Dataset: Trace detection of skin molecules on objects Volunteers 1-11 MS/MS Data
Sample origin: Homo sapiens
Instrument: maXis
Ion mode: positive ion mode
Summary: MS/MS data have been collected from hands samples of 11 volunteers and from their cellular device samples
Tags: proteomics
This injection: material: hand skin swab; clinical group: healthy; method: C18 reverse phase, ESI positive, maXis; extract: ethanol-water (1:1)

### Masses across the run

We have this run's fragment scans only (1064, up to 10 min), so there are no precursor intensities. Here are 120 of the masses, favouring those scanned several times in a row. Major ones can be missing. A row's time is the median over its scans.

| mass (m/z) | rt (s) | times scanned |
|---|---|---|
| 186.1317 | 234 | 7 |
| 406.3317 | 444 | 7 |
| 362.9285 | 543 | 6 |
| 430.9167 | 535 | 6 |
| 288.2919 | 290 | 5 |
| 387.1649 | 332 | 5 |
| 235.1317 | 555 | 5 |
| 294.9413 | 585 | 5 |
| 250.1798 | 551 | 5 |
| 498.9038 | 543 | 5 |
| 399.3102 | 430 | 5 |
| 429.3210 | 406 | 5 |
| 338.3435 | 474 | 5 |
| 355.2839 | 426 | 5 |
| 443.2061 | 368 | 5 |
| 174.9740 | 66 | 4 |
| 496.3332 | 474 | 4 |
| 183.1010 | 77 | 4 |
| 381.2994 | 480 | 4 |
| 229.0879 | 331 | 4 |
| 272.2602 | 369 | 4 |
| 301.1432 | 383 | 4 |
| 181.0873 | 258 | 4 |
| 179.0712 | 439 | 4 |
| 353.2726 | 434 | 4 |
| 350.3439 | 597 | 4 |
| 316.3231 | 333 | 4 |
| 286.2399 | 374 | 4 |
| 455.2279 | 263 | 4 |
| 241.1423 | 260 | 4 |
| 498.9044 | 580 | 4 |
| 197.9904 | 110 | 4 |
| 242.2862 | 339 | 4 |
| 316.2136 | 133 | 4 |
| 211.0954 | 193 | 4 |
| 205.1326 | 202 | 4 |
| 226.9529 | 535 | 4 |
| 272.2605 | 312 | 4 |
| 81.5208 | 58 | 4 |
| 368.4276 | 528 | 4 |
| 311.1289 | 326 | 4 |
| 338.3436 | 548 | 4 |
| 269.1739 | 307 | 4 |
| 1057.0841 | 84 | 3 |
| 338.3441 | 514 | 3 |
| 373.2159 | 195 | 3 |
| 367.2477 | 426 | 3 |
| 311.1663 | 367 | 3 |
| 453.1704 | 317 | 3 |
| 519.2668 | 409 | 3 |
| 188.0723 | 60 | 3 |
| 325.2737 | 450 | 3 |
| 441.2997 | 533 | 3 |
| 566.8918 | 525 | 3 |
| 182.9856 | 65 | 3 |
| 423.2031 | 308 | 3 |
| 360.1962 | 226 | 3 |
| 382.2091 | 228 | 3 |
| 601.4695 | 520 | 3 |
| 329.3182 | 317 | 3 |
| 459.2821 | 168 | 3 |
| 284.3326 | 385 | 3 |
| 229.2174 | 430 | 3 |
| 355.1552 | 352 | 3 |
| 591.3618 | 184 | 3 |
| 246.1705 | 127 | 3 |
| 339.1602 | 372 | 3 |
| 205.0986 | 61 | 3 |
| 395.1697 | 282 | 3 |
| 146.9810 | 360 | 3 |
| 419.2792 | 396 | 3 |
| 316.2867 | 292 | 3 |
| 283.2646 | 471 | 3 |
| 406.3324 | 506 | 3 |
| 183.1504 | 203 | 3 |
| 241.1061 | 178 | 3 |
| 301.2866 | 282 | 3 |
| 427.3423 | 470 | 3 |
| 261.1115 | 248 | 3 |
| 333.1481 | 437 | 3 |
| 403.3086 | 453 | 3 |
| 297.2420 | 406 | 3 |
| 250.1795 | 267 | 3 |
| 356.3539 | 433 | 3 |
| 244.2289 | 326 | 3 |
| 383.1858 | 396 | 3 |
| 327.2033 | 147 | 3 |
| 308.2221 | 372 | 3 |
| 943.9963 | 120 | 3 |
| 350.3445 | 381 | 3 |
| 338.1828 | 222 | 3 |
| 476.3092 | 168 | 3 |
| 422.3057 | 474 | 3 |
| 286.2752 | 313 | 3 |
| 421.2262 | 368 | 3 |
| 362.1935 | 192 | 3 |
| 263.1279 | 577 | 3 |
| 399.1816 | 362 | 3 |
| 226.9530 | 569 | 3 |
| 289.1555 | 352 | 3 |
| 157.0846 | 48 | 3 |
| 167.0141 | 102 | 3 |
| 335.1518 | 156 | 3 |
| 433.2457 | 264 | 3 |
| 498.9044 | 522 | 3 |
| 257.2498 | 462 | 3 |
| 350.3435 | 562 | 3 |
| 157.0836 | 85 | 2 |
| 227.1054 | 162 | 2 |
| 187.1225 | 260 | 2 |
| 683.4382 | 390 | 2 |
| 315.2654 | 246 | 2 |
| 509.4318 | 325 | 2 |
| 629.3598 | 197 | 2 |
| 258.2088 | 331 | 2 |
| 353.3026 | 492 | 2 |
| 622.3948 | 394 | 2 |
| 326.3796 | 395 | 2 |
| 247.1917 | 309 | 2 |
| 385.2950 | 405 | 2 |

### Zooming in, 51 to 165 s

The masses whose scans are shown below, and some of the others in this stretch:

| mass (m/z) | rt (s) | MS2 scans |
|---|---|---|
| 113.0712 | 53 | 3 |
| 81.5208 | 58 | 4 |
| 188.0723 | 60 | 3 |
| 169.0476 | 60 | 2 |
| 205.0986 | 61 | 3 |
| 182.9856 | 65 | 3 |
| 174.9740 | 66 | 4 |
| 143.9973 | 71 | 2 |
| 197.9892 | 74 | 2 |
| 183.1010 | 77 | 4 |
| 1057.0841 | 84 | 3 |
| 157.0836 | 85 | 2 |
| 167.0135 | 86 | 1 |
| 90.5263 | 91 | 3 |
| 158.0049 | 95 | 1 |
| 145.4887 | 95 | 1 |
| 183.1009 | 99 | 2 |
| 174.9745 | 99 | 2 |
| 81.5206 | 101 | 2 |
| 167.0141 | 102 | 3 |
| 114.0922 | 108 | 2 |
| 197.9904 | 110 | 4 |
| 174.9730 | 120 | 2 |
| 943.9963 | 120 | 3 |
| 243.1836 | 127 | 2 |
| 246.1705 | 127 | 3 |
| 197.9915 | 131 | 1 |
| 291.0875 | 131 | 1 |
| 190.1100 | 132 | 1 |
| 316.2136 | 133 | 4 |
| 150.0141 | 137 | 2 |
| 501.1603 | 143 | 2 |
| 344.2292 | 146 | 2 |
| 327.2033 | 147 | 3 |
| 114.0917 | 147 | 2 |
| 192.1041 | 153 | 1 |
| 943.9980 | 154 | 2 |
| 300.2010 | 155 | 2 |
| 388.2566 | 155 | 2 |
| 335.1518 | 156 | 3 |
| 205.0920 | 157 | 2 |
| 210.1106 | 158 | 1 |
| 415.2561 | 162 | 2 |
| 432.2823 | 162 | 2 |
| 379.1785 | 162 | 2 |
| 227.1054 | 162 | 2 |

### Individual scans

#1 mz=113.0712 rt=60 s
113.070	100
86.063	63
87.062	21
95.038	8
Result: Tentative composition C5H9N2O+. This scan alone may not settle the call.

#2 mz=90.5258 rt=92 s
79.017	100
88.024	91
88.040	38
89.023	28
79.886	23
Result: No confident formula. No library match.

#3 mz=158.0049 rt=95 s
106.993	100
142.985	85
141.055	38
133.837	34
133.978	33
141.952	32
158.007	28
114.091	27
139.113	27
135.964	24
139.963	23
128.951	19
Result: Tentative composition C2H9NO3PS+. Much of the strong signal is not assigned to this ion.

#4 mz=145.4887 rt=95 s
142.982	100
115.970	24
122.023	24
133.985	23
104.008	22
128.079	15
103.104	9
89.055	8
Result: Likely inorganic or metal-containing ion.

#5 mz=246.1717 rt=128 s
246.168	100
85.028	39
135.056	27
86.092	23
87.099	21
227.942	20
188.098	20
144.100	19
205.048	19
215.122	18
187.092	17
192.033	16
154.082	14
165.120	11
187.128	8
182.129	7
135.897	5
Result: Tentative composition C12H24NO4+. Much of the strong signal is not assigned to this ion.

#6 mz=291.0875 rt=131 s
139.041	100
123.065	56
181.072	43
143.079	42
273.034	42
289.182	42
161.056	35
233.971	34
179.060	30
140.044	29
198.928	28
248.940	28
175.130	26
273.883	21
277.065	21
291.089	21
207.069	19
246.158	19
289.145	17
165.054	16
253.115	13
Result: Tentative composition C15H15O6+. This scan alone may not settle the call. Much of the strong signal is not assigned to this ion.

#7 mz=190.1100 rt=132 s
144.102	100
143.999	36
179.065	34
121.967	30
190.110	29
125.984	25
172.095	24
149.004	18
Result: Tentative composition C8H16NO4+. This scan alone may not settle the call.

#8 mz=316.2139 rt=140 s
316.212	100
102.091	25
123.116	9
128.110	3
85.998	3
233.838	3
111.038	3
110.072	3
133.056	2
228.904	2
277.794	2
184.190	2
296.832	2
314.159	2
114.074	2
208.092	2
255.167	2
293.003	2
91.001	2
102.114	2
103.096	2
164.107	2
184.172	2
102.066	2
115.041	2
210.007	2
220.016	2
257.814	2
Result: Tentative composition C16H30NO5+. This scan alone may not settle the call.
Peak formulas, by exact mass:
- 102.091 C5H12NO+
- 123.116 C9H15+ loss of C7H15NO5
- 164.107 C10H14NO+
- 316.212 precursor
Ranked candidates for C16H29NO5 [M+H]+:
- 0.21 COC(=O)CCC(=O)OCCN1C(C)(C)CC(O)CC1(C)C
- 0.04 C=C(CC(=O)OC)OOCCN1C(C)(C)CC(O)CC1(C)C
- 0.75 other

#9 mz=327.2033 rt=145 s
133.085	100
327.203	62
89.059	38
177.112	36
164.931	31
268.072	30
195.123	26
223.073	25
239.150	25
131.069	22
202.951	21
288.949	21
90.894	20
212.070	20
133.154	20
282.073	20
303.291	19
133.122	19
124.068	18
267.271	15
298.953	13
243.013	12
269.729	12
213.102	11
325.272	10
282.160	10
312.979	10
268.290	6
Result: Tentatively heptaethylene glycol, OCCOCCOCCOCCOCCOCCOCCO (C14H30O8, [M+H]+).

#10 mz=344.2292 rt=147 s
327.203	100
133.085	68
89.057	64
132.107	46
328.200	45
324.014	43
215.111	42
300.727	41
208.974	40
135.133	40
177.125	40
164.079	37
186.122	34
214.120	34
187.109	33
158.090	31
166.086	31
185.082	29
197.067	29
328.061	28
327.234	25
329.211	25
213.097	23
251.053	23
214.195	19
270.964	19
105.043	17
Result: Elutes with scan 9, and together they fit one molecule, C14H30O8, as [M+H]+ there and [M+NH4]+ here. So this ion is probably C14H34NO8+.

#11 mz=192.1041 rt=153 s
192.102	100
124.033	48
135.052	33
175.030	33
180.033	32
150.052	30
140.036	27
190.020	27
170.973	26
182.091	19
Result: Tentative composition C11H14NO2+. This scan alone may not settle the call. Much of the strong signal is not assigned to this ion.

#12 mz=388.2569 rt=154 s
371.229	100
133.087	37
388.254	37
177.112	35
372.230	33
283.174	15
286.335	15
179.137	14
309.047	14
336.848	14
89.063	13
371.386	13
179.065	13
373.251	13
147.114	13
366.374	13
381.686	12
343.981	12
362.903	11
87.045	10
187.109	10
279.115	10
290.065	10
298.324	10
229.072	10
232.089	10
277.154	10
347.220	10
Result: Likely Octaethylene glycol, OCCOCCOCCOCCOCCOCCOCCOCCO (C16H34O9, [M+NH4]+).

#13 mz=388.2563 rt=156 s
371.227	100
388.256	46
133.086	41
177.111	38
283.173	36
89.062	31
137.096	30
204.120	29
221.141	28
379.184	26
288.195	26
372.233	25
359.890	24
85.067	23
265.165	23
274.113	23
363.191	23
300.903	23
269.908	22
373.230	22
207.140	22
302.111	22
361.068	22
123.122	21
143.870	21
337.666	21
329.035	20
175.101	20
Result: Tentative composition C16H38NO9+. Much of the strong signal is not assigned to this ion.

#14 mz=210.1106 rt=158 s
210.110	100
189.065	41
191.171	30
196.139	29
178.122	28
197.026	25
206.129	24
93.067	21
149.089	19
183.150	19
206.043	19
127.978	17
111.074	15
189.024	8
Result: Tentative composition C9H17NNaO3+. Another ion of the same compound would help confirm this. Much of the strong signal is not assigned to this ion.

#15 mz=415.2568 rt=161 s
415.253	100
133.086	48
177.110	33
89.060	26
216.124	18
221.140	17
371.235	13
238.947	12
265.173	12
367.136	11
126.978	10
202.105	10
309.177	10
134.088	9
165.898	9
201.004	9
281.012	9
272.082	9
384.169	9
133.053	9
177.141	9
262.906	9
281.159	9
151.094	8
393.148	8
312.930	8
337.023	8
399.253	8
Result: Likely Nonaethylene glycol, OCCOCCOCCOCCOCCOCCOCCOCCOCCO (C18H38O10, [M+H]+).

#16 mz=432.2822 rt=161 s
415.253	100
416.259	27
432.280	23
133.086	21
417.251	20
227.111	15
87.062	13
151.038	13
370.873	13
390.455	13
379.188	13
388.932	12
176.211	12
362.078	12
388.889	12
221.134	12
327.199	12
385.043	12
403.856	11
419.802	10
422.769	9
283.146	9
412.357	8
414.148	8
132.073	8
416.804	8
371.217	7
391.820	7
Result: Appears at about the same time as scan 15, and together they fit one molecule, C18H38O10, as [M+H]+ there and [M+NH4]+ here. Going by this scan only: Neutral losses: NH3 to 415.253. Fragments with one fitting formula: 133.086 C6H13O3+. Commonly read as 133.086 (polyethylene glycol unit), though other structures fit. Formula candidates: C22H42NO5S+ 0.37. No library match.

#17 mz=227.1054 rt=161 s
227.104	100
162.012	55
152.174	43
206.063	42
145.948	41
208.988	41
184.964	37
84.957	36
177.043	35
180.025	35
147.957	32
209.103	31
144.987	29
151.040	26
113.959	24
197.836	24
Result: Tentative composition C10H15N2O4+. This scan alone may not settle the call. Much of the strong signal is not assigned to this ion.

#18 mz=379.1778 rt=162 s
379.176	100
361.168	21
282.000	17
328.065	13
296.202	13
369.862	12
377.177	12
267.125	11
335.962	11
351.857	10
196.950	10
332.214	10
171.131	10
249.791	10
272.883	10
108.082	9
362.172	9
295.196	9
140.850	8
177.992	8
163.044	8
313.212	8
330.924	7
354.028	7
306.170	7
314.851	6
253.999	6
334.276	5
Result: Tentative composition C20H27O7+.

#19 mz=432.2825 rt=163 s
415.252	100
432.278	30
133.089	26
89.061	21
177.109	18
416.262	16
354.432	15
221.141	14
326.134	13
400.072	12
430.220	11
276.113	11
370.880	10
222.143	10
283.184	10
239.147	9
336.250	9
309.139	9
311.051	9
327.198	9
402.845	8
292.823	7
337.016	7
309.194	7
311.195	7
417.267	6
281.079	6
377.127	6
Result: Elutes with scan 15, and together they fit one molecule, C18H38O10, as [M+H]+ there and [M+NH4]+ here. So this ion is probably C18H42NO10+.
Peak formulas, by exact mass:
- 221.141 C13H19NO2+•
- 239.147 C10H23O6+ loss of C8H19NO4
- 415.252 C18H39O10+ loss of NH3
- 432.278 precursor

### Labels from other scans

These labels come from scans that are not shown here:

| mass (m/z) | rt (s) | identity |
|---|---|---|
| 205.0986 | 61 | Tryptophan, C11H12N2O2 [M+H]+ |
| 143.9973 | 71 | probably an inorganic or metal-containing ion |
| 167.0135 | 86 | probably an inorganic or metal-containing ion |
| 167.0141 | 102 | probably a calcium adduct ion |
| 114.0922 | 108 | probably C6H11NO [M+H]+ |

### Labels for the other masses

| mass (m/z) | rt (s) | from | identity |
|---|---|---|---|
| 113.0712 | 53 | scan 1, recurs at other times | tentatively C5H9N2O+ (perhaps background, or a peak's tail) |
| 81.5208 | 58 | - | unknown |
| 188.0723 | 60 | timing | probably [M+H-NH3]+ of the molecule that gives 205.0986 (Tryptophan) |
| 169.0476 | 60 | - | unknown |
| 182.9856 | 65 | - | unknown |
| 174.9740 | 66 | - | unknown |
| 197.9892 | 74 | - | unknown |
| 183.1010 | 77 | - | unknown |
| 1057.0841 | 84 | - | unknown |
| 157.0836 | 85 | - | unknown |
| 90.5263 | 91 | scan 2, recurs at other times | unknown (perhaps background, or a peak's tail) |
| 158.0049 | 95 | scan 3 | tentatively C2H9NO3PS+ (the spectrum may be mixed) |
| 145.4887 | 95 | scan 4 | probably an inorganic or metal-containing ion |
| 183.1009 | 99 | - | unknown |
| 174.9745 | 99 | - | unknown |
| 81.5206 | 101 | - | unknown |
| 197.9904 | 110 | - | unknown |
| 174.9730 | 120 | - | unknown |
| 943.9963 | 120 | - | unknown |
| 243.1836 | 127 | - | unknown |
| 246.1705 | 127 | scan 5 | tentatively C12H24NO4+ (the spectrum may be mixed) |
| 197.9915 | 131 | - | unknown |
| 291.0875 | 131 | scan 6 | tentatively C15H15O6+ (the spectrum may be mixed) |
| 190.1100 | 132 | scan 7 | tentatively C8H16NO4+ |
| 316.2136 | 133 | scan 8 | tentatively C16H30NO5+ |
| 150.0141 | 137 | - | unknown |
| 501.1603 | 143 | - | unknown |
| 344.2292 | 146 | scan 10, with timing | probably [M+NH4]+ of the molecule that gives 327.2033 (tentatively heptaethylene glycol), usually a lab contaminant |
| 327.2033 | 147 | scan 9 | tentatively heptaethylene glycol, C14H30O8 [M+H]+, usually a lab contaminant |
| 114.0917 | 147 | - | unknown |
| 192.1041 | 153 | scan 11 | tentatively C11H14NO2+ (the spectrum may be mixed) |
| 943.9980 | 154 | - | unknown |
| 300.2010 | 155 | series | likely a PEG-type polymer or detergent, in a series 44.026 Da apart in neutral mass |
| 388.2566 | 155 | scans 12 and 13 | likely Octaethylene glycol, C16H34O9 [M+NH4]+, usually a lab contaminant |
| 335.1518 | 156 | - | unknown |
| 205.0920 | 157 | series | likely a PEG-type polymer or detergent, in a series 44.026 Da apart in neutral mass |
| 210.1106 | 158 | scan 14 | tentatively C9H17NNaO3+ (the spectrum may be mixed) |
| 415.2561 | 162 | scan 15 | likely Nonaethylene glycol, C18H38O10 [M+H]+, usually a lab contaminant |
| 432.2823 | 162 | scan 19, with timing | probably [M+NH4]+ of the molecule that gives 415.2561 (likely Nonaethylene glycol), usually a lab contaminant |
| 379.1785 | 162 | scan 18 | tentatively C20H27O7+ |
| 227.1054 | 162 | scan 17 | tentatively C10H15N2O4+ (the spectrum may be mixed) |

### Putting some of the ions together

- At 61 s, 2 masses probably come from one molecule, Tryptophan (C11H12N2O2): 205.0986 [M+H]+ and 188.0723 [M+H-NH3]+.
- At 147 s, 2 masses probably come from one molecule, tentatively heptaethylene glycol (C14H30O8), usually a lab contaminant: 327.2033 [M+H]+ and 344.2292 [M+NH4]+.
- At 162 s, 2 masses probably come from one molecule, likely Nonaethylene glycol (C18H38O10), usually a lab contaminant: 415.2561 [M+H]+ and 432.2823 [M+NH4]+.